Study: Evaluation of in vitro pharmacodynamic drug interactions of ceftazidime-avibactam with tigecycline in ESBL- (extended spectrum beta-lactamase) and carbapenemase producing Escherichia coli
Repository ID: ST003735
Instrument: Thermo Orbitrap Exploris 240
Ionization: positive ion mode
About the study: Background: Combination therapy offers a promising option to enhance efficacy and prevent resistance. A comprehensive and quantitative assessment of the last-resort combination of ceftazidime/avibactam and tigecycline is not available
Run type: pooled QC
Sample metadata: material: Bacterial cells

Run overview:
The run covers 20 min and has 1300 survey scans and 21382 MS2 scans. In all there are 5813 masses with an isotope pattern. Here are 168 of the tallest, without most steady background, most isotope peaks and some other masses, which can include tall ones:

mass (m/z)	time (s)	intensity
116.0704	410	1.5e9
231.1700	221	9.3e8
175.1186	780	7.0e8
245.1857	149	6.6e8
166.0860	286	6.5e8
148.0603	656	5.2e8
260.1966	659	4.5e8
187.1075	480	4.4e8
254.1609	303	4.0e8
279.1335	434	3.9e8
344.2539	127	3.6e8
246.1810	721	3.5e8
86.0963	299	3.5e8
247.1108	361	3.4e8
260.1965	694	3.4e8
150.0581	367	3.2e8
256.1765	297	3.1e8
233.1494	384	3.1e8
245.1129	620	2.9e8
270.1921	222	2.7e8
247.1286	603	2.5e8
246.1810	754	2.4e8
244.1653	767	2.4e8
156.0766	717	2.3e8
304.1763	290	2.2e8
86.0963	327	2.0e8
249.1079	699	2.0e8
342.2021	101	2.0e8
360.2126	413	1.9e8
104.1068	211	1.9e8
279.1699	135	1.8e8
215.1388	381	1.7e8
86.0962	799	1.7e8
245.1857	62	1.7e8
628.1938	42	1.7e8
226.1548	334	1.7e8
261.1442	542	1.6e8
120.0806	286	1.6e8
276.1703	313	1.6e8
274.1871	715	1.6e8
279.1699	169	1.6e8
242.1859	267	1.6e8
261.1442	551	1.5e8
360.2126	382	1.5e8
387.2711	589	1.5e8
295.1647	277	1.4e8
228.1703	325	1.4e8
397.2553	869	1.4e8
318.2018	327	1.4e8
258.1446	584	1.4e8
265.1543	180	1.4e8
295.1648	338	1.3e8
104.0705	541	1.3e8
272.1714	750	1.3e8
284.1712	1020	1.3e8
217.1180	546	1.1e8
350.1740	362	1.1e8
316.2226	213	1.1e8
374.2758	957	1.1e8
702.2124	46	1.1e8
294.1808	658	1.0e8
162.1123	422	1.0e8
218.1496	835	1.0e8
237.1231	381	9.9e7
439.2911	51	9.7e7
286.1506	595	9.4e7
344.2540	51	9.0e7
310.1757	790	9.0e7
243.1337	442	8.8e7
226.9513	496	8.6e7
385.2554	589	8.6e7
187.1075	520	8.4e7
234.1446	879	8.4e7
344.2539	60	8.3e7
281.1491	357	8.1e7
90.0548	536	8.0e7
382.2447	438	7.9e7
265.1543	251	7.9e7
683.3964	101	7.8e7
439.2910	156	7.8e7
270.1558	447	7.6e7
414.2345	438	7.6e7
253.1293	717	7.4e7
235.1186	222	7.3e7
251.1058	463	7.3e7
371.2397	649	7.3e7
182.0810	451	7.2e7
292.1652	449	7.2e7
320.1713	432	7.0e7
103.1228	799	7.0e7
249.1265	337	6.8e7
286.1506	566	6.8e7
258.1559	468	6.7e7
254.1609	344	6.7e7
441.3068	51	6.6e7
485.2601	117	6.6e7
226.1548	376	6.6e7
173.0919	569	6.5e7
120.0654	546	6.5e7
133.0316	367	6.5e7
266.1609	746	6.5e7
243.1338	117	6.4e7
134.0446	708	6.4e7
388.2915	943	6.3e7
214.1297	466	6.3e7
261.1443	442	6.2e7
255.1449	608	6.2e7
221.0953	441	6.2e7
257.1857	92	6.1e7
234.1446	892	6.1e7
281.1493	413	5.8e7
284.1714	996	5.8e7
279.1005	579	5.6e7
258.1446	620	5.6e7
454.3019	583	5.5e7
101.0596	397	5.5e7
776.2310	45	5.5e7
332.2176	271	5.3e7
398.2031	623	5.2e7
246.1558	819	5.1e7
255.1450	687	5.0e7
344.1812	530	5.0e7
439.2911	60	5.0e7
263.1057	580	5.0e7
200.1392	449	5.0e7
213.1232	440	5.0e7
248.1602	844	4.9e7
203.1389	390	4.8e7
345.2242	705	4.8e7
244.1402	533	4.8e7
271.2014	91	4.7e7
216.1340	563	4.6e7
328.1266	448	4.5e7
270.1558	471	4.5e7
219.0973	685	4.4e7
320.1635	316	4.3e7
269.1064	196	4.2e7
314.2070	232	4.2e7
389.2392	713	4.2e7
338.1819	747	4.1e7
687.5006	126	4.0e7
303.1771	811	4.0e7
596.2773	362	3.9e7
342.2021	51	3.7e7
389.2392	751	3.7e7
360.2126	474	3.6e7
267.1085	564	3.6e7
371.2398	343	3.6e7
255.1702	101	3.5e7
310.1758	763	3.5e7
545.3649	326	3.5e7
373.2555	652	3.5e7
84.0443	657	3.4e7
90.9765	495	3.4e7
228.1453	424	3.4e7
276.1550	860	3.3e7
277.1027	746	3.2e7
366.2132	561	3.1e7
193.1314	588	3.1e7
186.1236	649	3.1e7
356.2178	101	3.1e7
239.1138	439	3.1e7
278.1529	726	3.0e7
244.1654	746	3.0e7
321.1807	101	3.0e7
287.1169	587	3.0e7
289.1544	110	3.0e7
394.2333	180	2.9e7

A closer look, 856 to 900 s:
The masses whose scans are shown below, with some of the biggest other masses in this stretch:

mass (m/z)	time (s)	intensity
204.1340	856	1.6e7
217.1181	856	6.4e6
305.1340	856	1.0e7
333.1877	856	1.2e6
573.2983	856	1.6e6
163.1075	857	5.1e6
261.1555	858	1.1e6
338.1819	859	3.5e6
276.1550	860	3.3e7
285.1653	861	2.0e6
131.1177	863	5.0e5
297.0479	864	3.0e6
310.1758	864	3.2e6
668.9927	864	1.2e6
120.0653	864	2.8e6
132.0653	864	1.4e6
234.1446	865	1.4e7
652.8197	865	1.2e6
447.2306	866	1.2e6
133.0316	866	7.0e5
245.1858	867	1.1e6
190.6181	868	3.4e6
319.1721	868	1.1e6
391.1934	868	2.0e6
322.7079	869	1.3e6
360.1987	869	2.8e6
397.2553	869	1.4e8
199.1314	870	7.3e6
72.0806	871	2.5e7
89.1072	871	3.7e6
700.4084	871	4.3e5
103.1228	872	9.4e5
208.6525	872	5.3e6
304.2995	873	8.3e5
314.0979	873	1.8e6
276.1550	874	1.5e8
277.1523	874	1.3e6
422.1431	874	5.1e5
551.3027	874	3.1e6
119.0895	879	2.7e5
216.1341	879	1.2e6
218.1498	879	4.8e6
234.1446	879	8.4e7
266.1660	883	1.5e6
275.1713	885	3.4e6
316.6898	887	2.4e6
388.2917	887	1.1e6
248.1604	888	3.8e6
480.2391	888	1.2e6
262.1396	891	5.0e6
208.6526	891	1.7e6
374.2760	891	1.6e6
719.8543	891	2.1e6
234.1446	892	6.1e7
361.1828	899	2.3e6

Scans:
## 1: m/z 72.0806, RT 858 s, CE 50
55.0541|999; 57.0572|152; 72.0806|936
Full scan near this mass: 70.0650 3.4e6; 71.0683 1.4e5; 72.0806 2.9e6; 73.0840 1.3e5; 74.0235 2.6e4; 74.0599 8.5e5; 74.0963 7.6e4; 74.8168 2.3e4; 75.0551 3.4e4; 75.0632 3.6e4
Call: Ion formula C4H10N+; adduct and structure open. Possibly formed in the source.
Annotated peaks:
  55.0541 = C4H7+ (loss of NH3)
  72.0806 = C4H10N+ precursor

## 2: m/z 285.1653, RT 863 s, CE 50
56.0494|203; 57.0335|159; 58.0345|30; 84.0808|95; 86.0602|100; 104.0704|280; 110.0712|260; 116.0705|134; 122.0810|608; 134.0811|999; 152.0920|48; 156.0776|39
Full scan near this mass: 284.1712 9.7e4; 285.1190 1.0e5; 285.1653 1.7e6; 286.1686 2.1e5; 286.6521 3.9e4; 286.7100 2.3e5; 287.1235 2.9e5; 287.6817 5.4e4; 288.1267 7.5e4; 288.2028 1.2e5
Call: C10H25N2O7+; most likely C10H24N2O7 as [M+H]+. No structure assigned.
Chance of each structure for C10H24N2O7 [M+H]+:
  13% OCC(CO)(CO)NCOCNC(CO)(CO)CO (in silico)
  87% none of these
Annotated peaks:
  56.0494 = C3H6N+
  57.0335 = C3H5O+
  84.0808 = C5H10N+
  86.0602 = C4H8NO+
  104.0704 = C4H10NO2+ (loss of C6H15NO5)
  116.0705 = C5H10NO2+
  122.0810 = C4H12NO3+ (loss of C6H13NO4)
  134.0811 = C5H12NO3+ (loss of C5H13NO4)
  152.0920 = C5H14NO4+ (loss of C5H11NO3)

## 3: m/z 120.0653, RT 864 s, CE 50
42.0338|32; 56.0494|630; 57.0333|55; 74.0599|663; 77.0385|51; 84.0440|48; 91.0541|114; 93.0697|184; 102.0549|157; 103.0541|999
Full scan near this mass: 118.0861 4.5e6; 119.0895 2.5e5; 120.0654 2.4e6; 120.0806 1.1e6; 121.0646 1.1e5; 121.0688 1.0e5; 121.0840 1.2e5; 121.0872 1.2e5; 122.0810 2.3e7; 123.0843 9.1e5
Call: Ion formula C4H10NO3+; adduct and structure open.
Annotated peaks:
  56.0494 = C3H6N+ (loss of CH2O2 + H2O)
  57.0333 = C3H5O+ (loss of CH5NO2)
  74.0599 = C3H8NO+ (loss of CH2O2)
  84.0440 = C4H6NO+ (loss of 2 H2O)
  102.0549 = C4H8NO2+ (loss of H2O)

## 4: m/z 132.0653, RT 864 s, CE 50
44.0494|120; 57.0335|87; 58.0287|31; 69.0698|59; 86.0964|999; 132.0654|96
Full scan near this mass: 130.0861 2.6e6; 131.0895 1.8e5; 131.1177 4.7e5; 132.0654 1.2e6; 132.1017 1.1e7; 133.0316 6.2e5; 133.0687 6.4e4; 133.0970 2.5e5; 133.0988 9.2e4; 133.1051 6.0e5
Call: Ion formula C5H10NO3+; adduct and structure open. Much of the strong signal is not assigned to this ion. The spectrum may be mixed.

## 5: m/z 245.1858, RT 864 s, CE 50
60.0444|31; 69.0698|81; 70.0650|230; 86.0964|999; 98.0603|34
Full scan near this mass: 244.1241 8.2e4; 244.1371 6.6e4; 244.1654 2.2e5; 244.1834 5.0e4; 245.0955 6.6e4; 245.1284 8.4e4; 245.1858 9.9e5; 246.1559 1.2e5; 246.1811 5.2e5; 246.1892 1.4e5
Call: Tentatively H-Leu-Ile-OH, CCC(C)C(NC(=O)C(N)CC(C)C)C(=O)O or a related isomer (C12H24N2O3, [M+H]+). Likely class: Carboxylic acids and derivatives.
Annotated peaks:
  69.0698 = C5H9+ (loss of C7H16N2O3)
  70.0650 = C4H8N+ (loss of C8H17NO3)
  86.0964 = C5H12N+ (loss of C7H13NO3)

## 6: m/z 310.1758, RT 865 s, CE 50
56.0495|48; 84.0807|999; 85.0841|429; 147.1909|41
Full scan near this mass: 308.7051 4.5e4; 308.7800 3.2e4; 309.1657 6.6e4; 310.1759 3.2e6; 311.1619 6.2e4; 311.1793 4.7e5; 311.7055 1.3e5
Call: Tentatively H-Lys-Tyr-OH, NCCCCC(N)C(=O)NC(Cc1ccc(O)cc1)C(=O)O or a related isomer (C15H23N3O4, [M+H]+). Likely class: Carboxylic acids and derivatives.
Chance of each structure for C15H23N3O4 [M+H]+:
  30% H-Lys-Tyr-OH, NCCCCC(N)C(=O)NC(Cc1ccc(O)cc1)C(=O)O
  7% tyrosyllysine, NCCCCC(NC(=O)C(N)Cc1ccc(O)cc1)C(=O)O
  63% none of these
Annotated peaks:
  56.0495 = C3H6N+
  84.0807 = C5H10N+

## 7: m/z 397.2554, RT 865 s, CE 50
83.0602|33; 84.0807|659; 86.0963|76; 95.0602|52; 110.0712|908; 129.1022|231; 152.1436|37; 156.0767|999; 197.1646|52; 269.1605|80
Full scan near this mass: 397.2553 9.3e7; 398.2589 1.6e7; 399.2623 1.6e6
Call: Tentatively CC(C)CC(NC(=O)C(Cc1cnc[nH]1)NC(=O)C(N)CCCCN)C(=O)O or a related isomer (C18H32N6O4, [M+H]+). Likely class: Polypeptides.
Annotated peaks:
  84.0807 = C5H10N+
  86.0963 = C5H12N+
  95.0602 = C5H7N2+
  110.0712 = C5H8N3+
  129.1022 = C6H13N2O+
  156.0767 = C6H10N3O2+
  197.1646 = C11H21N2O+
  269.1605 = C12H21N4O3+ (loss of C6H12N2O)

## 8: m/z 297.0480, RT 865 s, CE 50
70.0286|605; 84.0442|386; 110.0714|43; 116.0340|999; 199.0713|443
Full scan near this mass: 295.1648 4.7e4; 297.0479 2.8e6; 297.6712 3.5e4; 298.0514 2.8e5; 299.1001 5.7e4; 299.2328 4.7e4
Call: Ion formula probably C8H14N2O8P+.
Chance of each structure for C8H13N2O8P [M+H]+:
  16% O=C1CCC(C(=O)NC(COP(=O)(O)O)C(=O)O)N1 (in silico)
  84% none of these
Annotated peaks:
  70.0286 = C3H4NO+
  84.0442 = C4H6NO+
  116.0340 = C4H6NO3+ (loss of C4H8NO5P)
  199.0713 = C8H11N2O4+ (loss of H3PO4)

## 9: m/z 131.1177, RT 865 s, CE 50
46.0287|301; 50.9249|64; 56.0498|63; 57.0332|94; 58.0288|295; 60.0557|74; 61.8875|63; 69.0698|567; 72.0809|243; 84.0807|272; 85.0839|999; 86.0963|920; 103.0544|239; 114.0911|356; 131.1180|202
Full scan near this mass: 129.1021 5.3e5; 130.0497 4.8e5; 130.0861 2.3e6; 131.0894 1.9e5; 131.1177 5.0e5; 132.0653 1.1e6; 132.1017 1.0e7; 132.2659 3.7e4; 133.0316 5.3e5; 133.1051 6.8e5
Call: C6H15N2O+; most likely C6H14N2O as [M+H]+. No structure assigned.
Chance of each structure for C6H14N2O [M+H]+:
  45% N-(5-aminopentyl)formamide, NCCCCCNC=O
  55% none of these
Annotated peaks:
  46.0287 = CH4NO+ (loss of C5H11N)
  56.0498 = C3H6N+ (loss of C3H9NO)
  57.0332 = C3H5O+ (loss of C3H10N2)
  58.0288 = C2H4NO+ (loss of C4H11N)
  69.0698 = C5H9+ (loss of CH6N2O)
  72.0809 = C4H10N+ (loss of C2H5NO)
  84.0807 = C5H10N+ (loss of CH5NO)
  86.0963 = C5H12N+ (loss of CH3NO)
  114.0911 = C6H12NO+ (loss of NH3)
  131.1180 = C6H15N2O+ precursor

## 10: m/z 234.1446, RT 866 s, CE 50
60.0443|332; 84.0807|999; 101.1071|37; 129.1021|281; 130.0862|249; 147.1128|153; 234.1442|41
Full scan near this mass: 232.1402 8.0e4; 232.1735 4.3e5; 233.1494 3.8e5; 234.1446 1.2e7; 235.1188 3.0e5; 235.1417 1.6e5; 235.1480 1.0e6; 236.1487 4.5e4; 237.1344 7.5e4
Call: Likely Seryl-lysine, NCCCCC(NC(=O)C(N)CO)C(=O)O or a close isomer (C9H19N3O4, [M+H]+).
Annotated peaks:
  60.0443 = C2H6NO+ (loss of C7H14N2O3)
  84.0807 = C5H10N+ (loss of C4H10N2O4)
  129.1021 = C6H13N2O+ (loss of C3H7NO3)
  130.0862 = C6H12NO2+ (loss of C3H8N2O2)
  147.1128 = C6H15N2O2+ (loss of C3H5NO2)
  234.1442 = C9H20N3O4+ precursor

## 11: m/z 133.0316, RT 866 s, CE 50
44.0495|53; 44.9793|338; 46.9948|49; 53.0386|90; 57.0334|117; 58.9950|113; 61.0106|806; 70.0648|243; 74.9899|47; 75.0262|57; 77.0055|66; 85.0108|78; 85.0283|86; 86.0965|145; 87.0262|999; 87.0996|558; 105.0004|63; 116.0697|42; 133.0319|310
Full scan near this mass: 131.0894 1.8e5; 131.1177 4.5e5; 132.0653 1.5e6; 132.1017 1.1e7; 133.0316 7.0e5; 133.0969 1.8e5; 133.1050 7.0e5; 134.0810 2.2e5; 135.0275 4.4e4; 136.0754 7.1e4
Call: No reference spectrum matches. No confident formula. Mass differences fit CH2O2 to 87.0262. Low-mass fragments fit 85.0283 C4H5O2+, 57.0334 C3H5O+, 53.0386 C4H5+. The spectrum may be mixed.

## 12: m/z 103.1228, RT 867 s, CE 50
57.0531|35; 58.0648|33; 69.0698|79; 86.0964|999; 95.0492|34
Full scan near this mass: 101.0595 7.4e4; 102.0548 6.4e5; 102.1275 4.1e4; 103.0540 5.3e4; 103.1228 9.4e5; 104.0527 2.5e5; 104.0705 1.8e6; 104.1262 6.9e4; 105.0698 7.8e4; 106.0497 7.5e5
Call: [M+H]+ of C5H14N2, probably Cadaverine, NCCCCCN. Likely class: Organonitrogen compounds.
Chance of each structure for C5H14N2 [M+H]+:
  85% Cadaverine, NCCCCCN
  15% none of these
Annotated peaks:
  86.0964 = C5H12N+ (loss of NH3)

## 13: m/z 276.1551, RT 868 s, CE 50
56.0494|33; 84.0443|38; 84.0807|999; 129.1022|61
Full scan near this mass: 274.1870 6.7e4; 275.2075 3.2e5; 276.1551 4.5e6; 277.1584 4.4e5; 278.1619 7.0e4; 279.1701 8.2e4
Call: Tentatively lysylglutamic acid, NCCCCC(N)C(=O)NC(CCC(=O)O)C(=O)O or a related isomer (C11H21N3O5, [M+H]+).
Annotated peaks:
  84.0807 = C5H10N+ (loss of C6H12N2O5)
  129.1022 = C6H13N2O+ (loss of C5H9NO4)

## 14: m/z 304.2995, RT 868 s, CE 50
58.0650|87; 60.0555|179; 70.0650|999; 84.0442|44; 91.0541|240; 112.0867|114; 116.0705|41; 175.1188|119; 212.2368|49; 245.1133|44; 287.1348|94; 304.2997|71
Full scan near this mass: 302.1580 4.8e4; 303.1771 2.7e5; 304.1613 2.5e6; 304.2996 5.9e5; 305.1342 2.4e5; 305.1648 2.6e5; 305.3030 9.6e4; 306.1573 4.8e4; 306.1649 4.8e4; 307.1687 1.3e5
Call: Tentatively Benzododecinium, CCCCCCCCCCCC[N+](C)(C)Cc1ccccc1 or a related isomer (C21H38N, [M]+). The spectrum may be mixed.
Annotated peaks:
  58.0650 = C3H8N+
  70.0650 = C4H8N+
  91.0541 = C7H7+
  212.2368 = C14H30N+ (loss of C7H8)
  304.2997 = C21H38N+ precursor

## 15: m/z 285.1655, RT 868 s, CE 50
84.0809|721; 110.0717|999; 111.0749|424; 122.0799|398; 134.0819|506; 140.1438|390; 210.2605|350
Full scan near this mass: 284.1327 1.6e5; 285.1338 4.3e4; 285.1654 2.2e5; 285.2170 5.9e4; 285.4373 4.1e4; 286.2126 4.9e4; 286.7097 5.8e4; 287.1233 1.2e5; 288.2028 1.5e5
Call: C10H25N2O7+; most likely C10H24N2O7 as [M+H]+. No structure assigned. This scan alone may not settle the call.
Chance of each structure for C10H24N2O7 [M+H]+:
  10% OCC(CO)(CO)NCOCNC(CO)(CO)CO (in silico)
  90% none of these
Annotated peaks:
  84.0809 = C5H10N+
  134.0819 = C5H12NO3+ (loss of C5H13NO4)
  140.1438 = C9H18N+

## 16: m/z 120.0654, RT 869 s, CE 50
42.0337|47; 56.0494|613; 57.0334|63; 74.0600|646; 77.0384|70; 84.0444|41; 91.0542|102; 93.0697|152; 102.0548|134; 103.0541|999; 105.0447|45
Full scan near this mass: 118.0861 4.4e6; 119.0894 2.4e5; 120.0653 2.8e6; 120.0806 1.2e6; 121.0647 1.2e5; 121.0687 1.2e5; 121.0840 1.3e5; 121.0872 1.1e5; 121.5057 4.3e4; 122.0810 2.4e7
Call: Ion formula C4H10NO3+; adduct and structure open.
Annotated peaks:
  42.0337 = C2H4N+ (loss of C2H6O3)
  56.0494 = C3H6N+ (loss of CH2O2 + H2O)
  57.0334 = C3H5O+ (loss of CH5NO2)
  74.0600 = C3H8NO+ (loss of CH2O2)
  84.0444 = C4H6NO+ (loss of 2 H2O)
  102.0548 = C4H8NO2+ (loss of H2O)

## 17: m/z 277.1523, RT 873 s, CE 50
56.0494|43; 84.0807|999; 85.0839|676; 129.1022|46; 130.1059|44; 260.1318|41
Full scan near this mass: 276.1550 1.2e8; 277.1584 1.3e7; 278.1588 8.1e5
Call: Ion formula C13H22N2NaO3+; adduct and structure open. This ion alone may not settle the call.
Annotated peaks:
  56.0494 = C3H6N+
  84.0807 = C5H10N+ (loss of C8H12NNaO3)
  129.1022 = C6H13N2O+ (loss of C7H9NaO2)

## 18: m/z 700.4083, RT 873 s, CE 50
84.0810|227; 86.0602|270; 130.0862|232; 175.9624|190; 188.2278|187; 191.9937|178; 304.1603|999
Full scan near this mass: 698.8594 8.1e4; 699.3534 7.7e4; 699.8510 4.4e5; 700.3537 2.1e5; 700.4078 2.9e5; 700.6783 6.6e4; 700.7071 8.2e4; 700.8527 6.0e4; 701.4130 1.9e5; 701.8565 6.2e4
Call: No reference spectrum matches. No confident formula. Low-mass fragments fit 130.0862 C6H12NO2+, 86.0602 C4H8NO+, 84.0810 C5H10N+. The spectrum may be mixed.

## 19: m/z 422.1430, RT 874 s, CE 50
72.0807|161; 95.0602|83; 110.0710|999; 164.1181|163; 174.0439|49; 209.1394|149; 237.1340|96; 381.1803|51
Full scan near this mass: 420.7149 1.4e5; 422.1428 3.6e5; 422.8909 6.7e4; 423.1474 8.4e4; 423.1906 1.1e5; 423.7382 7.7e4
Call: C14H25N5O8P+; most likely C14H24N5O8P as [M+H]+. No structure assigned. Likely class: Carboxylic acids and derivatives.
Chance of each structure for C14H24N5O8P [M+H]+:
  20% CC(C)C(NC(=O)C(N)Cc1cnc[nH]1)C(=O)NC(COP(=O)(O)O)C(=O)O (in silico)
  80% none of these
Annotated peaks:
  72.0807 = C4H10N+
  95.0602 = C5H7N2+
  110.0710 = C5H8N3+
  164.1181 = C9H14N3+
  209.1394 = C10H17N4O+

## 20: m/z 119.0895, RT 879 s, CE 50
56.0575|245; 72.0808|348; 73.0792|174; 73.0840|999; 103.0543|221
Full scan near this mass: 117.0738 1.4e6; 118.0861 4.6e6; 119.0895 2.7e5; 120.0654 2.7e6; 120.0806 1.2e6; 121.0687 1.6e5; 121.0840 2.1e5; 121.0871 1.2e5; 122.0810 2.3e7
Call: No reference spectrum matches. No confident formula. Mass differences fit CH2O2 to 73.0840.

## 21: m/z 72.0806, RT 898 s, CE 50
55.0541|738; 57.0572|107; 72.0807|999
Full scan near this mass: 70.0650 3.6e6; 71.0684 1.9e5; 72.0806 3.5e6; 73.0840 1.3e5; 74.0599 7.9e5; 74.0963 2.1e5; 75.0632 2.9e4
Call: Ion formula C4H10N+; adduct and structure open. Possibly formed in the source.
Annotated peaks:
  55.0541 = C4H7+ (loss of NH3)
  72.0807 = C4H10N+ precursor

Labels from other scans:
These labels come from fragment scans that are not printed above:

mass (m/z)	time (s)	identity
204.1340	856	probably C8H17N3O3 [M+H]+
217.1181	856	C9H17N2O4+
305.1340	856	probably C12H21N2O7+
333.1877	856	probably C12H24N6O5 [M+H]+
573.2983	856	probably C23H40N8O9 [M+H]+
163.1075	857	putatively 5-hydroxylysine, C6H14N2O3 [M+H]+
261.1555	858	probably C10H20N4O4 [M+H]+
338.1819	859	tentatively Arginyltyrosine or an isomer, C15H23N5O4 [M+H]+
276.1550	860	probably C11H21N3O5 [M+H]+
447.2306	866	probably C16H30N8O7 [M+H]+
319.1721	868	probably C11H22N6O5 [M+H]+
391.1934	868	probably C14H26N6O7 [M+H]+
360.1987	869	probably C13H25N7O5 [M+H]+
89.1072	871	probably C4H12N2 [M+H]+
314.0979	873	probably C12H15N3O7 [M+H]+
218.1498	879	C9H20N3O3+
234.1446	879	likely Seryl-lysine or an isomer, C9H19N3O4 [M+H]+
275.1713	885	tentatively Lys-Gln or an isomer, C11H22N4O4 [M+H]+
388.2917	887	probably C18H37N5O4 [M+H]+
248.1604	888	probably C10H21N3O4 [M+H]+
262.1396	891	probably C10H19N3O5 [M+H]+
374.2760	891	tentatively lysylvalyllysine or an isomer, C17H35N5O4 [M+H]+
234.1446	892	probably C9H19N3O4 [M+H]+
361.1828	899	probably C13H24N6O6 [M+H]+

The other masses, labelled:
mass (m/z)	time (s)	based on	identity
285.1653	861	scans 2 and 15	probably C10H24N2O7 [M+H]+
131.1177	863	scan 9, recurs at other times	probably C6H14N2O [M+H]+ (perhaps background, or a peak's tail)
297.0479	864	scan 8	tentatively C8H14N2O8P+
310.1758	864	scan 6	tentatively H-Lys-Tyr-OH or an isomer, C15H23N3O4 [M+H]+
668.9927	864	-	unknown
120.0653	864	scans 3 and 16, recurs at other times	C4H10NO3+ (perhaps background, or a peak's tail)
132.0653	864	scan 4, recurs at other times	probably C5H10NO3+ (the spectrum may be mixed) (perhaps background, or a peak's tail)
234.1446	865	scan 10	likely Seryl-lysine or an isomer, C9H19N3O4 [M+H]+
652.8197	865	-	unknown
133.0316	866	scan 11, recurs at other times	unknown (perhaps background, or a peak's tail)
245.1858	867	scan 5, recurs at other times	tentatively H-Leu-Ile-OH or an isomer, C12H24N2O3 [M+H]+ (perhaps background, or a peak's tail)
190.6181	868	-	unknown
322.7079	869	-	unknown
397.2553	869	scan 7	tentatively CC(C)CC(NC(=O)C(Cc1cnc[nH]1)NC(=O)C(N)CCCCN)C(=O)O or an isomer, C18H32N6O4 [M+H]+
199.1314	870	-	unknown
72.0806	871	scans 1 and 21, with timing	probably [M+H-NH3]+ of the molecule that gives 89.1072 (C4H12N2)
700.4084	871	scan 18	unknown
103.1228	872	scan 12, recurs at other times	likely Cadaverine, C5H14N2 [M+H]+ (perhaps background, or a peak's tail)
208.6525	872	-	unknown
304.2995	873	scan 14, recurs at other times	tentatively Benzododecinium or an isomer, C21H38N [M]+ (the spectrum may be mixed), usually a lab contaminant (perhaps background, or a peak's tail)
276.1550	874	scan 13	tentatively lysylglutamic acid or an isomer, C11H21N3O5 [M+H]+
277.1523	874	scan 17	probably C13H22N2NaO3+
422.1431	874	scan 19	probably C14H24N5O8P [M+H]+
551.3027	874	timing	probably [2M+H]+ of the molecule that gives 276.1550 (tentatively lysylglutamic acid or an isomer)
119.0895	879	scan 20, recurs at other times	unknown (perhaps background, or a peak's tail)
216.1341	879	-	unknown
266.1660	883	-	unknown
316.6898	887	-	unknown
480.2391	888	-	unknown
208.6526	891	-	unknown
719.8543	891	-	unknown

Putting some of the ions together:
- At 871 s, 2 masses probably come from one molecule, C4H12N2: 89.1072 [M+H]+ and 72.0806 [M+H-NH3]+.
- At 874 s, 2 masses probably come from one molecule, tentatively lysylglutamic acid or an isomer (C11H21N3O5): 276.1550 [M+H]+ and 551.3027 [2M+H]+.